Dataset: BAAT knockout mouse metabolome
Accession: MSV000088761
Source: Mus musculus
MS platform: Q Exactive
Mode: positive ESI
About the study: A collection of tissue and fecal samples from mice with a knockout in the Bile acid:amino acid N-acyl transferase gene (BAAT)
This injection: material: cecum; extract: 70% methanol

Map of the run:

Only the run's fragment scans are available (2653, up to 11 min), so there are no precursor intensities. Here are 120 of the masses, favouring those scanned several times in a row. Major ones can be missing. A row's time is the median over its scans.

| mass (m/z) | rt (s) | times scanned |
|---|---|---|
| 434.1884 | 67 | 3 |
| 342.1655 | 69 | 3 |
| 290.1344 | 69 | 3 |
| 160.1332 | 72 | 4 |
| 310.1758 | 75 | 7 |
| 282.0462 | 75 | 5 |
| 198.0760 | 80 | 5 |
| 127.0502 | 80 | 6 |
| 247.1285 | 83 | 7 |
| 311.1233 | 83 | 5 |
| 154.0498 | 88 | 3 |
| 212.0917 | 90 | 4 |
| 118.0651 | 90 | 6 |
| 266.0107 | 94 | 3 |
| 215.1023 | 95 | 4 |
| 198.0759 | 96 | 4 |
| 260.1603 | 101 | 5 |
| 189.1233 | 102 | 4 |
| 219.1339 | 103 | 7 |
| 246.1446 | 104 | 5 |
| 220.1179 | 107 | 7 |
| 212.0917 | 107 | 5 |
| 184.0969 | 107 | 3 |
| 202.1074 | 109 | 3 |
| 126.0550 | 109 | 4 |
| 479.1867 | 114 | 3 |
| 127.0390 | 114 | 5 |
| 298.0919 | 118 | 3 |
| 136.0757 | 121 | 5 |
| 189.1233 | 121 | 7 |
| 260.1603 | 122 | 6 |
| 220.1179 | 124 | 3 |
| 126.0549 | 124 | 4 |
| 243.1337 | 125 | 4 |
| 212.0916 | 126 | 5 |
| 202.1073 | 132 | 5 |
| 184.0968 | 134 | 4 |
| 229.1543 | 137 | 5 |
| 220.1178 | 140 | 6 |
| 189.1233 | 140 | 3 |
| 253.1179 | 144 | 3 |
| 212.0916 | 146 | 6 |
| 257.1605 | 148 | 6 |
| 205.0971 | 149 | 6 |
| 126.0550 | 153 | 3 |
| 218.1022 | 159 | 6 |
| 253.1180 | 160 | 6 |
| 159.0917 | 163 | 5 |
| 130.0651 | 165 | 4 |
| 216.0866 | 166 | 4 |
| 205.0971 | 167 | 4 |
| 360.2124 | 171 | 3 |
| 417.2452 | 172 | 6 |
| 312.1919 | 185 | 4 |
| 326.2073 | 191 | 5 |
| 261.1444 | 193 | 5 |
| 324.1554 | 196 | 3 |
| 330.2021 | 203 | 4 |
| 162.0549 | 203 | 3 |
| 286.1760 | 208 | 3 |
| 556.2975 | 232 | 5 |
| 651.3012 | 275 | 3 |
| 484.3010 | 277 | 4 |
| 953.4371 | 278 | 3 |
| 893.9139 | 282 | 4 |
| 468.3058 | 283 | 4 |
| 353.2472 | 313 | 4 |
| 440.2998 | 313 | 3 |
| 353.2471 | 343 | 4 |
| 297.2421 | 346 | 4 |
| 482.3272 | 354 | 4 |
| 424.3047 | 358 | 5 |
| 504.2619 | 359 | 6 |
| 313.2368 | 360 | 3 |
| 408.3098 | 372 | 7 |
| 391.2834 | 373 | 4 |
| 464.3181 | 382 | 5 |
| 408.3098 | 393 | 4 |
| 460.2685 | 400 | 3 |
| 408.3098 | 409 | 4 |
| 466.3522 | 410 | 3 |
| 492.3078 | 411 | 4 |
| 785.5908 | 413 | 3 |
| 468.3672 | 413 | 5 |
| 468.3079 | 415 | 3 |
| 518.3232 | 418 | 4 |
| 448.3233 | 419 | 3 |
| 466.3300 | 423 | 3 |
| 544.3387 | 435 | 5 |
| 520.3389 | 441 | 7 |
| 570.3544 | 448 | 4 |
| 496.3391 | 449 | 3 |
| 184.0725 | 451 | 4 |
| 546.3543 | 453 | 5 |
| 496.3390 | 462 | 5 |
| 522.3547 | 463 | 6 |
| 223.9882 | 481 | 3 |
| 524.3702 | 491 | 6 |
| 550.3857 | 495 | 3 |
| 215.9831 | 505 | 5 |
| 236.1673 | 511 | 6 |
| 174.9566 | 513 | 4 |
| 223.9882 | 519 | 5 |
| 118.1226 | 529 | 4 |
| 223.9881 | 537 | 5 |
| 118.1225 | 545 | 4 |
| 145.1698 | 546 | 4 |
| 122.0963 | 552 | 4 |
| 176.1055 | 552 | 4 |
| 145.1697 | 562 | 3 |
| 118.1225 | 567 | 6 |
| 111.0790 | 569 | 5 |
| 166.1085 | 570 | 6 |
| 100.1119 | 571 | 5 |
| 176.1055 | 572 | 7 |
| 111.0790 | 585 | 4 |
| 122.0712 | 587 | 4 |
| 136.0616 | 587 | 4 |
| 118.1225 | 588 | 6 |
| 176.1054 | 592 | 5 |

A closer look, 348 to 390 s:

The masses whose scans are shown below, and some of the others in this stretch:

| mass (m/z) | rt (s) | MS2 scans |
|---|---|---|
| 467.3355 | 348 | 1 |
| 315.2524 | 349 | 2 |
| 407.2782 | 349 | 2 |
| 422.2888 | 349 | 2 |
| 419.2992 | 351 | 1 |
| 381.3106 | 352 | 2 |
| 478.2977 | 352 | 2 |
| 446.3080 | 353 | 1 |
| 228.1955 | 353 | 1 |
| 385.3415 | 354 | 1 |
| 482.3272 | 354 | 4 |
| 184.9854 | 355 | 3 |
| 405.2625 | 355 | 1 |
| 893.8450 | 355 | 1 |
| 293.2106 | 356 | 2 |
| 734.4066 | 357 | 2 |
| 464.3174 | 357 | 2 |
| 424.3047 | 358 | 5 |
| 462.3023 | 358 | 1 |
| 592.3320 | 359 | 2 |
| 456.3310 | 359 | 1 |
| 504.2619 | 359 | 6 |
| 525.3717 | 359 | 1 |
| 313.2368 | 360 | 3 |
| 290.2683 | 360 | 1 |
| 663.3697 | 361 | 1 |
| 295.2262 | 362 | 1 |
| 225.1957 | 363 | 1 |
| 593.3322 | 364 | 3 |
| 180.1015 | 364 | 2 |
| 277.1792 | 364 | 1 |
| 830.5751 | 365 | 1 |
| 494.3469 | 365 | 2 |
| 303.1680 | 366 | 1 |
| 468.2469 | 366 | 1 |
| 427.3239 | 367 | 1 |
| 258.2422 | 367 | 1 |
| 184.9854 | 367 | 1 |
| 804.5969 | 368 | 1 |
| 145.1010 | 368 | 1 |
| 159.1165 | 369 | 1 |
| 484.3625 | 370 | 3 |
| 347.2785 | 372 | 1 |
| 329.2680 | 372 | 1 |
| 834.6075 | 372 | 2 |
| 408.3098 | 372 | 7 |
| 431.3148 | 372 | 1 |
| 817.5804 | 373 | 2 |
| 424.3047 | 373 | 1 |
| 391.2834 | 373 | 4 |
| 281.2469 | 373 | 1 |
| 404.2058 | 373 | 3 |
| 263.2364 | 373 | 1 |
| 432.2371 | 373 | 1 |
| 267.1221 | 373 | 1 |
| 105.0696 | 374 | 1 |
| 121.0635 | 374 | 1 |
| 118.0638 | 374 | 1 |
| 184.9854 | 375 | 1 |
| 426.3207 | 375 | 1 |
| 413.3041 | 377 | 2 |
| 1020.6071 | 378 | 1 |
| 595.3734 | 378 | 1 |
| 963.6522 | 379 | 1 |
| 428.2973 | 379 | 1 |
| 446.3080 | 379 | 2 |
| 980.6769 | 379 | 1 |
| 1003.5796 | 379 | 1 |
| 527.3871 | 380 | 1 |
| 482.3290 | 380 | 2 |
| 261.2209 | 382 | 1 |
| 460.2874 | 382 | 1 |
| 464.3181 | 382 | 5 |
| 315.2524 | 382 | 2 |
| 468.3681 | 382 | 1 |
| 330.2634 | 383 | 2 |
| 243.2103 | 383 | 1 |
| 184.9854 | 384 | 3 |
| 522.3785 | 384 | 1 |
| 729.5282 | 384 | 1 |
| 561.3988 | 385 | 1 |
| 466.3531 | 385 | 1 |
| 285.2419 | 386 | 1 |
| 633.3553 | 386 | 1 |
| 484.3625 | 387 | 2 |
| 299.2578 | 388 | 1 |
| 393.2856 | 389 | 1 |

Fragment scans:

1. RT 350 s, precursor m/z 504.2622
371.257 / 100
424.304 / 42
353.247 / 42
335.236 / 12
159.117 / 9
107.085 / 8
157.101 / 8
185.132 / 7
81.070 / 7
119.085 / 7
The ion is C24H42NO8S+. Much of the strong signal is not assigned to this ion.

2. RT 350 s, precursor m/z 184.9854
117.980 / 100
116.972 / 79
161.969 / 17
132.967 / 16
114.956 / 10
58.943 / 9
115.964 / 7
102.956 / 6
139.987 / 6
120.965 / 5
Likely inorganic or metal-containing ion.

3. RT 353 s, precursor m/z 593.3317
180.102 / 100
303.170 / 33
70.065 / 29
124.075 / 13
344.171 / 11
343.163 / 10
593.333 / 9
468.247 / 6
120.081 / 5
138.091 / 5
Tentatively Urobilinogen, CCC1=C(C)C(Cc2[nH]c(Cc3[nH]c(CC4NC(=O)C(C)=C4CC)c(C)c3CCC(=O)O)c(CCC(=O)O)c2C)NC1=O (C33H44N4O6, [M+H]+).
Peak assignments:
70.065 C4H8N+
120.081 C8H10N+
124.075 C7H10NO+
138.091 C8H12NO+
180.102 C10H14NO2+
303.170 C17H23N2O3+
344.171 C19H24N2O4+•
468.247 C26H34N3O5+ loss of C7H11NO
593.333 precursor
Structure candidates for C33H44N4O6 [M+H]+, most likely first:
Urobilinogen, CCC1=C(C)C(Cc2[nH]c(Cc3[nH]c(CC4NC(=O)C(C)=C4CC)c(C)c3CCC(=O)O)c(CCC(=O)O)c2C)NC1=O (0.69)
CCC1=C(C)C(Cc2[nH]c(Cc3[nH]c(CC4NC(=O)C(CC)=C4C)c(C)c3CCC(=O)O)c(CCC(=O)O)c2C)NC1=O (0.06)
not listed (0.25)

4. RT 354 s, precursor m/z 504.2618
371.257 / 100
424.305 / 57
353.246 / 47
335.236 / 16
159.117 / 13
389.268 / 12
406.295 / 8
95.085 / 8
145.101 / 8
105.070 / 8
The ion is C24H42NO8S+.

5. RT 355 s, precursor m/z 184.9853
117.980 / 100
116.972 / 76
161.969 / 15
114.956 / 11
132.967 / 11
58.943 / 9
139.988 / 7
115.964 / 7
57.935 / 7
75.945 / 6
Likely inorganic or metal-containing ion.

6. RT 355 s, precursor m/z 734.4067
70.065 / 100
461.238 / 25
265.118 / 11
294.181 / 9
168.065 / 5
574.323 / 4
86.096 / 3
By mass alone: 168.065 C8H10NO3+, 70.065 C4H8N+. Often a marker: 70.065 (proline immonium); isomers are possible.

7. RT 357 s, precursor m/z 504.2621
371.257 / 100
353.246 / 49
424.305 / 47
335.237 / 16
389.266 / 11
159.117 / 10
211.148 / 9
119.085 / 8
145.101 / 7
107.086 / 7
The ion is C24H42NO8S+.

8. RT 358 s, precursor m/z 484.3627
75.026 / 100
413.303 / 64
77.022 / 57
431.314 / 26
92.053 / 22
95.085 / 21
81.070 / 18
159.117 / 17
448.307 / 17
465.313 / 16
The ion is C27H50NO6+.

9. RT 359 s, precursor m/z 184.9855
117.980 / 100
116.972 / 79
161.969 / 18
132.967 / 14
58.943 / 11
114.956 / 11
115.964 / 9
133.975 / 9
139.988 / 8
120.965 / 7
Likely inorganic or metal-containing ion.

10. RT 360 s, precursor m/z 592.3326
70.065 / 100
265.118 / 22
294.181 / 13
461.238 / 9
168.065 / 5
By mass alone: 168.065 C8H10NO3+, 70.065 C4H8N+. Often a marker: 70.065 (proline immonium); isomers are possible.

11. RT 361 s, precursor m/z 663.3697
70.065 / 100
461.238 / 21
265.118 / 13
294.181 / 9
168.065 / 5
By mass alone: 168.065 C8H10NO3+, 70.065 C4H8N+. Often a marker: 70.065 (proline immonium); isomers are possible.

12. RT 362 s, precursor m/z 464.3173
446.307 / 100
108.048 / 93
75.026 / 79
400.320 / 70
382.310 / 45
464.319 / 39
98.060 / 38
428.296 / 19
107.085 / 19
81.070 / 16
Tentative composition C27H46NO3S+.
Peak assignments:
75.026 C3H7S+
81.070 C6H9+
98.060 C5H8NO+
107.085 C8H11+
108.048 C3H10NOS+
382.310 C26H40NO+
400.320 C26H42NO2+ loss of CH4OS
428.296 C27H42NOS+ loss of 2 H2O
446.307 C27H44NO2S+ loss of H2O
464.319 precursor

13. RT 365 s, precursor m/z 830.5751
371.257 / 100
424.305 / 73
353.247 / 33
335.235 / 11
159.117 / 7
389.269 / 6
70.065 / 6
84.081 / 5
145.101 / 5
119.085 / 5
Tentatively 3-Dehydrocholic acid, CC(CCC(=O)O)C1CCC2C3C(O)CC4CC(=O)CCC4(C)C3CC(O)C12C or a related isomer (C24H38O5, [2M+NH4]+). Class: Steroids and steroid derivatives. Another ion of the same compound would help confirm this.
Peak assignments:
70.065 C4H8N+
84.081 C5H10N+
119.085 C9H11+
145.101 C11H13+
159.117 C12H15+
335.235 C24H31O+
353.247 C24H33O2+
371.257 C24H35O3+
389.269 C24H37O4+
424.305 C24H42NO5+

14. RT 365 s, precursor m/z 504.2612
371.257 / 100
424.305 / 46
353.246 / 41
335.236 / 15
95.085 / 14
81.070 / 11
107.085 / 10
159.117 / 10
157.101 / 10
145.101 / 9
The ion is C24H42NO8S+.

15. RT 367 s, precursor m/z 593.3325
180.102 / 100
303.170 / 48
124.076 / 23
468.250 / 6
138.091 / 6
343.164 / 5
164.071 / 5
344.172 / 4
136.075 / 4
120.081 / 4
Likely Urobilinogen, CCC1=C(C)C(Cc2[nH]c(Cc3[nH]c(CC4NC(=O)C(C)=C4CC)c(C)c3CCC(=O)O)c(CCC(=O)O)c2C)NC1=O (C33H44N4O6, [M+H]+).
Peak assignments:
120.081 C8H10N+
124.076 C7H10NO+
136.075 C8H10NO+
138.091 C8H12NO+
164.071 C9H10NO2+
180.102 C10H14NO2+
303.170 C17H23N2O3+
343.164 C19H23N2O4+
468.250 C26H34N3O5+ loss of C7H11NO
Structure candidates for C33H44N4O6 [M+H]+, most likely first:
Urobilinogen, CCC1=C(C)C(Cc2[nH]c(Cc3[nH]c(CC4NC(=O)C(C)=C4CC)c(C)c3CCC(=O)O)c(CCC(=O)O)c2C)NC1=O (0.71)
CCC1=C(C)C(Cc2[nH]c(Cc3[nH]c(CC4NC(=O)C(CC)=C4C)c(C)c3CCC(=O)O)c(CCC(=O)O)c2C)NC1=O (0.06)
not listed (0.23)

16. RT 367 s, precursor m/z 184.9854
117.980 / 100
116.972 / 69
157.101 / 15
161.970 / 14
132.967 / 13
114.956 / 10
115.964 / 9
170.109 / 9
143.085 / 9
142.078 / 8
Likely inorganic or metal-containing ion.

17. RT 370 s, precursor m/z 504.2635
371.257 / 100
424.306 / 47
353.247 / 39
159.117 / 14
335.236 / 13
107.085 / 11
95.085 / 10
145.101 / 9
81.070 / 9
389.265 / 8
The ion is C24H42NO8S+.

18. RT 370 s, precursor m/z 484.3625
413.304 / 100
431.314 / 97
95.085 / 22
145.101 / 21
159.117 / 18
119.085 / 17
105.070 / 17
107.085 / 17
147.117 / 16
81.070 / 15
Likely formula C27H46O6 ([M+NH4]+, ion C27H50NO6+). Class: Steroids and steroid derivatives.
Peak assignments:
81.070 C6H9+
95.085 C7H11+
105.070 C8H9+
107.085 C8H11+
119.085 C9H11+
145.101 C11H13+
147.117 C11H15+
159.117 C12H15+
413.304 C27H41O3+
431.314 C27H43O4+ loss of 2 H2O + NH3
Structure candidates for C27H46O6 [M+NH4]+, most likely first:
CC(CCC(O)C(C)C(=O)O)C1CCC2C3C(O)CC4CC(O)CCC4(C)C3CC(O)C12C (0.16)
CC(CCCC(CO)C(=O)O)C1CCC2C3C(O)CC4CC(O)CCC4(C)C3CC(O)C12C (0.15)
CC(CC(O)CC(C)C1CCC2C3C(O)CC4CC(O)CCC4(C)C3CC(O)C12C)C(=O)O (0.09)
CC(CCCC(C)C1CCC2C3C(O)C(O)C4CC(O)CCC4(C)C3CC(O)C12C)C(=O)O (0.04)
CC(CCC(O)C(C)C1CCC2C3C(O)CC4CC(O)CCC4(C)C3CC(O)C12C)C(=O)O (0.03)
not listed (0.53)

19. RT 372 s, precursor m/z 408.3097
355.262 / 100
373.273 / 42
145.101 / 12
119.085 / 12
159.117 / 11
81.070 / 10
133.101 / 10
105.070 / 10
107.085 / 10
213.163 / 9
Tentatively 7alpha-hydroxy-3-oxo-5beta-cholan-24-oate, CC(CCC(=O)O)C1CCC2C3C(O)CC4CC(=O)CCC4(C)C3CCC12C or a related isomer (C24H38O4, [M+NH4]+).
Peak assignments:
81.070 C6H9+
105.070 C8H9+
107.085 C8H11+
119.085 C9H11+
133.101 C10H13+
145.101 C11H13+
159.117 C12H15+
213.163 C16H21+
355.262 C24H35O2+ loss of 2 H2O + NH3
373.273 C24H37O3+ loss of H2O + NH3

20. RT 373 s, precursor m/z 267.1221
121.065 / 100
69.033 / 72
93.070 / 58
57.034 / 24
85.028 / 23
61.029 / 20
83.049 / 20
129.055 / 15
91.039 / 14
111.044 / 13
The ion is C14H19O5+.
Peak assignments:
57.034 C3H5O+
61.029 C2H5O2+
69.033 C4H5O+ loss of C10H14O4
83.049 C5H7O+ loss of C9H12O4
85.028 C4H5O2+ loss of C10H14O3
91.039 C3H7O3+ loss of C11H12O2
93.070 C7H9+ loss of C7H10O5
111.044 C6H7O2+ loss of C8H12O3
121.065 C8H9O+ loss of C6H10O4
129.055 C6H9O3+ loss of C8H10O2
Structure candidates for C14H20O6 [M+H-H2O]+, most likely first:
Cc1ccc(C2OC(CO)C(O)C(C(O)CO)O2)cc1 (0.06)
Cc1ccc(C2OCC(O)C(C(O)C(O)CO)O2)cc1 (0.06)
not listed (0.88)

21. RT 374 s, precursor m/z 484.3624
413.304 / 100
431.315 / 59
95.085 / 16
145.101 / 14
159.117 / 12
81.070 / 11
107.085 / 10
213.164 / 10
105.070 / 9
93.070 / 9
Likely formula C27H46O6 ([M+NH4]+, ion C27H50NO6+). Class: Steroids and steroid derivatives.
Peak assignments:
81.070 C6H9+
93.070 C7H9+
95.085 C7H11+
105.070 C8H9+
107.085 C8H11+
145.101 C11H13+
159.117 C12H15+
213.164 C16H21+
413.304 C27H41O3+
431.315 C27H43O4+ loss of 2 H2O + NH3
Structure candidates for C27H46O6 [M+NH4]+, most likely first:
CC(CCC(O)C(C)C(=O)O)C1CCC2C3C(O)CC4CC(O)CCC4(C)C3CC(O)C12C (0.16)
CC(CCCC(CO)C(=O)O)C1CCC2C3C(O)CC4CC(O)CCC4(C)C3CC(O)C12C (0.15)
CC(CC(O)CC(C)C1CCC2C3C(O)CC4CC(O)CCC4(C)C3CC(O)C12C)C(=O)O (0.09)
CC(CCCC(C)C1CCC2C3C(O)C(O)C4CC(O)CCC4(C)C3CC(O)C12C)C(=O)O (0.04)
CC(CCC(O)C(C)C1CCC2C3C(O)CC4CC(O)CCC4(C)C3CC(O)C12C)C(=O)O (0.03)
not listed (0.53)

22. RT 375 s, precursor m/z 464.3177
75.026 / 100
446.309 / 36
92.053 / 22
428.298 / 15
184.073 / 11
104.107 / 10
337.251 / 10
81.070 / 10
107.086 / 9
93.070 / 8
Tentative composition C27H46NO3S+.
Peak assignments:
75.026 C3H7S+
81.070 C6H9+
92.053 C3H10NS+
93.070 C7H9+
104.107 C5H14NO+
107.086 C8H11+
337.251 C24H33O+
428.298 C27H42NOS+ loss of 2 H2O
446.309 C27H44NO2S+ loss of H2O

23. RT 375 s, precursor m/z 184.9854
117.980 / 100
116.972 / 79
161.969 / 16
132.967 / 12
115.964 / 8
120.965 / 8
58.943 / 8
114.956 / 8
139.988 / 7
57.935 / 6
Likely inorganic or metal-containing ion.

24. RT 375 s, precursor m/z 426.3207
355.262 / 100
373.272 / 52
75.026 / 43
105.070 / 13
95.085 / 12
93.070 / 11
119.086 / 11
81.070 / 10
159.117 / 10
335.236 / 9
Tentatively cholic acid, CC(CCC(=O)O)C1CCC2C3C(O)CC4CC(O)CCC4(C)C3CC(O)C12C (C24H40O5, [M+NH4]+).
Peak assignments:
81.070 C6H9+
93.070 C7H9+
95.085 C7H11+
105.070 C8H9+
119.086 C9H11+
159.117 C12H15+
355.262 C24H35O2+
373.272 C24H37O3+ loss of 2 H2O + NH3
Structure candidates for C24H40O5 [M+NH4]+, most likely first:
cholic acid, CC(CCC(=O)O)C1CCC2C3C(O)CC4CC(O)CCC4(C)C3CC(O)C12C (0.55)
Muricholic acid, CC(CCC(=O)O)C1CCC2C3C(O)C(O)C4CC(O)CCC4(C)C3CCC12C (0.07)
not listed (0.38)

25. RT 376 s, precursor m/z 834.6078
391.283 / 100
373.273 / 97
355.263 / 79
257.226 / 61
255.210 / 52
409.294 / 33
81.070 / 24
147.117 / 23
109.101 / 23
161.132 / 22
Comes out with scan 24, and the two masses fit one molecule, C24H40O5, as [M+NH4]+ there and [2M+NH4]+ here. So this ion is probably C48H84NO10+.
Peak assignments:
81.070 C6H9+
109.101 C8H13+
147.117 C11H15+
161.132 C12H17+
255.210 C19H27+
257.226 C19H29+
355.263 C24H35O2+
373.273 C24H37O3+
391.283 C24H39O4+
409.294 C24H41O5+

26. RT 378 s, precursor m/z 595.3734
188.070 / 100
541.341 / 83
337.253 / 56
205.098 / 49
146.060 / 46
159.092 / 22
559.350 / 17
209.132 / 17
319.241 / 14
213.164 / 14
Tentative: Trp-CA (C35H50N2O6, [M+H]+), CC(CCC(=O)NC(Cc1c[nH]c2ccccc12)C(=O)O)C1CCC2C3C(O)CC4CC(O)CCC4(C)C3CC(O)C12C, or a close isomer. Alternative with the same formula: Trp-bMCA (CC(CCC(=O)NC(Cc1c[nH]c2ccccc12)C(=O)O)C1CCC2C3C(O)C(O)C4CC(O)CCC4(C)C3CCC12C).
Peak assignments:
146.060 C9H8NO+
159.092 C10H11N2+
188.070 C11H10NO2+
205.098 C11H13N2O2+
209.132 C16H17+
213.164 C16H21+
319.241 C24H31+
337.253 C24H33O+
541.341 C35H45N2O3+ loss of 3 H2O

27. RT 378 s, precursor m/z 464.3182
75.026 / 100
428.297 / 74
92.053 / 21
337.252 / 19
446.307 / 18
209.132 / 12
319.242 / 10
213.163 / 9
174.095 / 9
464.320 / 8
Tentative composition C27H46NO3S+. Class: Steroids and steroid derivatives.
Peak assignments:
75.026 C3H7S+
92.053 C3H10NS+
174.095 C8H16NOS+
209.132 C16H17+
213.163 C16H21+
319.242 C24H31+
337.252 C24H33O+
428.297 C27H42NOS+ loss of 2 H2O
446.307 C27H44NO2S+ loss of H2O
464.320 precursor

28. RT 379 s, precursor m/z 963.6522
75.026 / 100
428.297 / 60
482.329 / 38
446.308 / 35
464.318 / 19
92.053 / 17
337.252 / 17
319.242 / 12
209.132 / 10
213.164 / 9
The ion is C54H95N2O8S2+.
Peak assignments:
75.026 C3H7S+
92.053 C3H10NS+
213.164 C16H21+
428.297 C27H42NOS+
446.308 C27H44NO2S+
464.318 C27H46NO3S+
482.329 C27H48NO4S+

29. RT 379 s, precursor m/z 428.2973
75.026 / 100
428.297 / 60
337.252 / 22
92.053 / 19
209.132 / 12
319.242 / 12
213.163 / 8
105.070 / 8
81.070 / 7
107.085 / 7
Tentative composition C27H42NOS+.
Peak assignments:
75.026 C3H7S+
81.070 C6H9+
92.053 C3H10NS+
105.070 C8H9+
107.085 C8H11+
209.132 C16H17+
213.163 C16H21+
319.242 C24H31+
337.252 C24H33O+ loss of C3H9NS
428.297 precursor

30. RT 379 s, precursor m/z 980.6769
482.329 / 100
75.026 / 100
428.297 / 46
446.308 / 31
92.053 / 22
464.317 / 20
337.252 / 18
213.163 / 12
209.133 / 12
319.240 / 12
Tentatively CSCCNC(=O)CCC(C)C1CCC2C3C(O)CC4CC(O)CCC4(C)C3CC(O)C12C or a related isomer (C27H47NO4S, [2M+NH4]+). Another ion of the same compound would help confirm this.
Peak assignments:
75.026 C3H7S+
92.053 C3H10NS+
213.163 C16H21+
446.308 C27H44NO2S+
482.329 C27H48NO4S+

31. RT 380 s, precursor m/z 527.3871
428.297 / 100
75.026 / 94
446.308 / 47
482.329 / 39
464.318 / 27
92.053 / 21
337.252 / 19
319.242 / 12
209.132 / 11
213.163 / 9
Likely formula C29H51NO4S ([M+NH4]+, ion C29H55N2O4S+).
Peak assignments:
75.026 C3H7S+
92.053 C3H10NS+
213.163 C16H21+
319.242 C16H35N2O2S+
337.252 C16H37N2O3S+ loss of C13H18O
428.297 C27H42NOS+
446.308 C27H44NO2S+
464.318 C27H46NO3S+
482.329 C27H48NO4S+ loss of C2H7N

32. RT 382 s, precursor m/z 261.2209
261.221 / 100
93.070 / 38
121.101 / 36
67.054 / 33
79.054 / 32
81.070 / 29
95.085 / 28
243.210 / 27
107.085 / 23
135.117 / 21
The ion is C18H29O+.
Peak assignments:
67.054 C5H7+ loss of C13H22O
79.054 C6H7+ loss of C12H22O
81.070 C6H9+ loss of C12H20O
93.070 C7H9+ loss of C11H20O
95.085 C7H11+ loss of C11H18O
107.085 C8H11+ loss of C10H18O
121.101 C9H13+ loss of C9H16O
135.117 C10H15+ loss of C8H14O
243.210 C18H27+ loss of H2O
261.221 precursor

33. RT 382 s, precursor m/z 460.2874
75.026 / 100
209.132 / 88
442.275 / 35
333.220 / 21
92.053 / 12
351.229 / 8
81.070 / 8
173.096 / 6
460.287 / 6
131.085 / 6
Ranked ion formulas (unconfirmed): C27H42NO3S+ 0.86. Assuming C27H42NO3S+: peaks explained: 442.275 C27H40NO2S+, 333.220 C24H29O+, 209.132 C16H17+, 173.096 C12H13O+, 131.085 C10H11+, 92.053 C3H10NS+, 81.070 C6H9+, 75.026 C3H7S+.

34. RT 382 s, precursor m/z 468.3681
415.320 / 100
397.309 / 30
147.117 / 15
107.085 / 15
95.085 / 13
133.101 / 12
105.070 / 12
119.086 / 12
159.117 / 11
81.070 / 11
Tentative: trihydroxycholestanoic acid (C27H46O5, [M+NH4]+), CC(CCCC(C)C1CCC2C3C(O)CC4CC(O)CCC4(C)C3CC(O)C12C)C(=O)O, or a close isomer. Could also be CCC1C(O)C2C(CC(O)C3(C)C(C(C)CC(C)C(=O)O)CCC23)C2(C)CCC(O)CC12.
Peak assignments:
81.070 C6H9+
95.085 C7H11+
105.070 C8H9+
107.085 C8H11+
119.086 C9H11+
133.101 C10H13+
147.117 C11H15+
159.117 C12H15+
397.309 C27H41O2+
415.320 C27H43O3+ loss of 2 H2O + NH3

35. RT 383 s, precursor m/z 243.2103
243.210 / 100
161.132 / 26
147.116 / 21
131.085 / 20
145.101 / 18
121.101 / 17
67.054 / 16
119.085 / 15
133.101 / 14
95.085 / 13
The ion is C18H27+.
Peak assignments:
67.054 C5H7+ loss of C13H20
95.085 C7H11+ loss of C11H16
119.085 C9H11+ loss of C9H16
121.101 C9H13+ loss of C9H14
131.085 C10H11+ loss of C8H16
133.101 C10H13+ loss of C8H14
145.101 C11H13+ loss of C7H14
147.116 C11H15+ loss of C7H12
161.132 C12H17+ loss of C6H10
243.210 precursor

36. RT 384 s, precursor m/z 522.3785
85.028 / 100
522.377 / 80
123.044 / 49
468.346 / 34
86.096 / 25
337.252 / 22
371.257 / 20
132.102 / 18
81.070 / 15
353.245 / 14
Likely formula C30H51NO6 ([M+H]+, ion C30H52NO6+).
Peak assignments:
81.070 C6H9+
85.028 C4H5O2+
86.096 C5H12N+
123.044 C7H7O2+
132.102 C6H14NO2+
468.346 C30H46NO3+ loss of 3 H2O
522.377 precursor

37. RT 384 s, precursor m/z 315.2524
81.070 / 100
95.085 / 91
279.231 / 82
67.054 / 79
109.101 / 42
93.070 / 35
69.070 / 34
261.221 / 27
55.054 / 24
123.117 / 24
Tentatively the lipid FA 18:1;O2 (C18H34O4, [M+H]+).
Peak assignments:
55.054 C4H7+
67.054 C5H7+
69.070 C5H9+
81.070 C6H9+
93.070 C7H9+
95.085 C7H11+
109.101 C8H13+
123.117 C9H15+ loss of C9H20O4
261.221 C18H29O+ loss of 3 H2O
279.231 C18H31O2+ loss of 2 H2O

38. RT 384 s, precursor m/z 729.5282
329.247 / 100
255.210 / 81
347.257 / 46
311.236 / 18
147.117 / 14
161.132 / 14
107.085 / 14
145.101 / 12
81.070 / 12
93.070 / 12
Tentative composition C44H73O8+.
Peak assignments:
81.070 C6H9+
93.070 C7H9+
107.085 C8H11+
145.101 C11H13+
147.117 C11H15+
161.132 C12H17+
255.210 C19H27+
311.236 C22H31O+
329.247 C22H33O2+
347.257 C22H35O3+

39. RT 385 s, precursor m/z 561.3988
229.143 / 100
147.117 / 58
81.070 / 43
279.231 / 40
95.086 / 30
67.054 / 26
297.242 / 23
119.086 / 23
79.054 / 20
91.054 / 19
Likely formula C30H56O9 ([M+H]+, ion C30H57O9+).
Peak assignments:
67.054 C5H7+
79.054 C6H7+
81.070 C6H9+
91.054 C7H7+
95.086 C7H11+
119.086 C9H11+
147.117 C11H15+
229.143 C12H21O4+
279.231 C18H31O2+
297.242 C18H33O3+

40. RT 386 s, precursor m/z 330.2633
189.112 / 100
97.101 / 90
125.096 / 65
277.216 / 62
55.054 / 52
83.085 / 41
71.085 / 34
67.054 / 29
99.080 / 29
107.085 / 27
The ion is C18H36NO4+.
Peak assignments:
55.054 C4H7+
67.054 C5H7+
71.085 C5H11+
83.085 C6H11+
97.101 C7H13+
99.080 C6H11O+
107.085 C8H11+
125.096 C8H13O+
189.112 C9H17O4+ loss of C9H19N
277.216 C18H29O2+ loss of 2 H2O + NH3

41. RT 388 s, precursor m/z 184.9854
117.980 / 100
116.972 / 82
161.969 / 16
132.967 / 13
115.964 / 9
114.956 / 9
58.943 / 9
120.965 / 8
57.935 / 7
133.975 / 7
Likely inorganic or metal-containing ion.

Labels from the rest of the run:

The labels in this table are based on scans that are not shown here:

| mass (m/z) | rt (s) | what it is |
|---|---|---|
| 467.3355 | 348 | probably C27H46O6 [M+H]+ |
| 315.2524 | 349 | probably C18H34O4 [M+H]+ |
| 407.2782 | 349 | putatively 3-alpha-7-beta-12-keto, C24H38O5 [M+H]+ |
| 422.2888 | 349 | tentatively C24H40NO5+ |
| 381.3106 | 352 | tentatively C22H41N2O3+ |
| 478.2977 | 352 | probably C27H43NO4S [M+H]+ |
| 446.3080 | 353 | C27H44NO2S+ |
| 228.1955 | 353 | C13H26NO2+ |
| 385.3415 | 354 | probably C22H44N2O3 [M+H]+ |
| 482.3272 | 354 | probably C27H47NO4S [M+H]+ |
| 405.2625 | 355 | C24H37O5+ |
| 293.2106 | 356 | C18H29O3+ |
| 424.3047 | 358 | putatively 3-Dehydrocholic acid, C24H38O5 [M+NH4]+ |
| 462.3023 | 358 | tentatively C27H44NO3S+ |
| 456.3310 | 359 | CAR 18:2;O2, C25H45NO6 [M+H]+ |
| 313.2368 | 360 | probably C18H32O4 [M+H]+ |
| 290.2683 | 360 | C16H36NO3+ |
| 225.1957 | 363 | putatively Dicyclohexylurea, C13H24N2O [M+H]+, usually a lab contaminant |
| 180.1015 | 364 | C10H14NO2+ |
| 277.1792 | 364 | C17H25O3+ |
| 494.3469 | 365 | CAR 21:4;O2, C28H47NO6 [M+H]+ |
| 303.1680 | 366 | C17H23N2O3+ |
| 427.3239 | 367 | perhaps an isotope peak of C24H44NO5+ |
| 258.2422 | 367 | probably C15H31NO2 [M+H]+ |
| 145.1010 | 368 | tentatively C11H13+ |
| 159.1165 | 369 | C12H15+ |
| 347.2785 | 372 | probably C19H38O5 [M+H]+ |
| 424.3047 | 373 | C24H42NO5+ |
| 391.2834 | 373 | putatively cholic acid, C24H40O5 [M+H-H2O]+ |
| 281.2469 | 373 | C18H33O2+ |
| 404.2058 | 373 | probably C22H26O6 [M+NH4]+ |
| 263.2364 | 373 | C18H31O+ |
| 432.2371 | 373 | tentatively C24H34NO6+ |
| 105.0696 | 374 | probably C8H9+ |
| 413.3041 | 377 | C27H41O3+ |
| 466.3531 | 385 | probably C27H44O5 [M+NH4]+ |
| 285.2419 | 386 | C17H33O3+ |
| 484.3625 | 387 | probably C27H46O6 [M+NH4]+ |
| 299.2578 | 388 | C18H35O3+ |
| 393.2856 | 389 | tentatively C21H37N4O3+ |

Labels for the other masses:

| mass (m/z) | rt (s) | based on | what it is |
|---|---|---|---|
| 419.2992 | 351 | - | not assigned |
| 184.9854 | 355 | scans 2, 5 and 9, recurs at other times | probably an inorganic or metal-containing ion (perhaps background, or a peak's tail) |
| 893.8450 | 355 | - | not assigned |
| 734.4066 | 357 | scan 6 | not assigned |
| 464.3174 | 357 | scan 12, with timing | probably [M+H-H2O]+ of the molecule that gives 482.3272 (C27H47NO4S) |
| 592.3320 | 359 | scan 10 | not assigned |
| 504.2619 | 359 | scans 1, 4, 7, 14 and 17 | probably C24H42NO8S+ (the spectrum may be mixed) |
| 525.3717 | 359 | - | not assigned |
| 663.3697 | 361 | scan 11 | not assigned |
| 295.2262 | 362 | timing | probably [M+H-H2O]+ of the molecule that gives 313.2368 (C18H32O4) |
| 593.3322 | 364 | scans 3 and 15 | likely Urobilinogen, C33H44N4O6 [M+H]+ |
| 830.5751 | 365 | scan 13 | tentatively 3-Dehydrocholic acid or an isomer, C24H38O5 [2M+NH4]+ |
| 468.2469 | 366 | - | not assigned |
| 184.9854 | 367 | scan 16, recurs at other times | probably an inorganic or metal-containing ion (perhaps background, or a peak's tail) |
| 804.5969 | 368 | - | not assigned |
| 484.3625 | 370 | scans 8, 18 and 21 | probably C27H46O6 [M+NH4]+ |
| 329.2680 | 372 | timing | probably [M+H-H2O]+ of the molecule that gives 347.2785 (C19H38O5) |
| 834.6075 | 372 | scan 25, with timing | probably [2M+NH4]+ of the molecule that gives 391.2834 (putatively cholic acid) |
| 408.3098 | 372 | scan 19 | tentatively 7alpha-hydroxy-3-oxo-5beta-cholan-24-oate or an isomer, C24H38O4 [M+NH4]+ |
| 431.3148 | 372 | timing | probably [M+H-2H2O]+ of the molecule that gives 484.3625 (C27H46O6) |
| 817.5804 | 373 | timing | probably [2M+H]+ of the molecule that gives 391.2834 (putatively cholic acid) |
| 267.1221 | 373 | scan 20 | C14H19O5+ |
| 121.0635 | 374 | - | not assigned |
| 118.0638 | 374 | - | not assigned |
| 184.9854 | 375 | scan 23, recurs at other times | probably an inorganic or metal-containing ion (perhaps background, or a peak's tail) |
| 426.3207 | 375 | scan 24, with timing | probably [M+NH4]+ of the molecule that gives 391.2834 (putatively cholic acid) |
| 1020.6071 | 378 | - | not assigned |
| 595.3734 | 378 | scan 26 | tentatively Trp-CA or an isomer, C35H50N2O6 [M+H]+ |
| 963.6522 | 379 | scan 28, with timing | probably [2M+H]+ of the molecule that gives 980.6769 (C27H47NO4S) |
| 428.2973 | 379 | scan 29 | tentatively C27H42NOS+ |
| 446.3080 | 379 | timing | probably [M+H-2H2O]+ of the molecule that gives 980.6769 (C27H47NO4S) |
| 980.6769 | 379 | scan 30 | tentatively CSCCNC(=O)CCC(C)C1CCC2C3C(O)CC4CC(O)CCC4(C)C3CC(O)C12C or an isomer, C27H47NO4S [2M+NH4]+ |
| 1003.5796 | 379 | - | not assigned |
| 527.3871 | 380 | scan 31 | probably C29H51NO4S [M+NH4]+ |
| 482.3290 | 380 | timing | probably [M+H]+ of the molecule that gives 980.6769 (C27H47NO4S) |
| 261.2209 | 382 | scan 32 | C18H29O+ |
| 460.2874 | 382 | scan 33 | not assigned |
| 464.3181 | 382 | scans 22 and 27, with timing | probably [M+H-H2O]+ of the molecule that gives 980.6769 (C27H47NO4S) |
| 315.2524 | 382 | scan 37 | tentatively FA 18:1;O2, C18H34O4 [M+H]+ |
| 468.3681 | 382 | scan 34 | tentatively trihydroxycholestanoic acid or an isomer, C27H46O5 [M+NH4]+ |
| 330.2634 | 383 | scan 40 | C18H36NO4+ |
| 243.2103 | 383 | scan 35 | C18H27+ |
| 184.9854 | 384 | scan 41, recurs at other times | probably an inorganic or metal-containing ion (perhaps background, or a peak's tail) |
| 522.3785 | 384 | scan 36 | probably C30H51NO6 [M+H]+ |
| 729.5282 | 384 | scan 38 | tentatively C44H73O8+ |
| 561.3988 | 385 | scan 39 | probably C30H56O9 [M+H]+ |
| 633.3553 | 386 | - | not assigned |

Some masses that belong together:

- At 354 s, 2 masses probably come from one molecule, C27H47NO4S: 482.3272 [M+H]+ and 464.3174 [M+H-H2O]+.
- At 360 s, 2 masses probably come from one molecule, C18H32O4: 313.2368 [M+H]+ and 295.2262 [M+H-H2O]+.
- At 370 s, 2 masses probably come from one molecule, C27H46O6: 484.3625 [M+NH4]+ and 431.3148 [M+H-2H2O]+.
- At 372 s, 2 masses probably come from one molecule, C19H38O5: 347.2785 [M+H]+ and 329.2680 [M+H-H2O]+.
- At 373 s, 4 masses probably come from one molecule, putatively cholic acid (C24H40O5): 391.2834 [M+H-H2O]+, 426.3207 [M+NH4]+, 817.5804 [2M+H]+ and 834.6075 [2M+NH4]+.
- At 379 s, 5 masses probably come from one molecule, tentatively CSCCNC(=O)CCC(C)C1CCC2C3C(O)CC4CC(O)CCC4(C)C3CC(O)C12C or an isomer (C27H47NO4S): 980.6769 [2M+NH4]+, 482.3290 [M+H]+, 464.3181 [M+H-H2O]+, 446.3080 [M+H-2H2O]+ and 963.6522 [2M+H]+.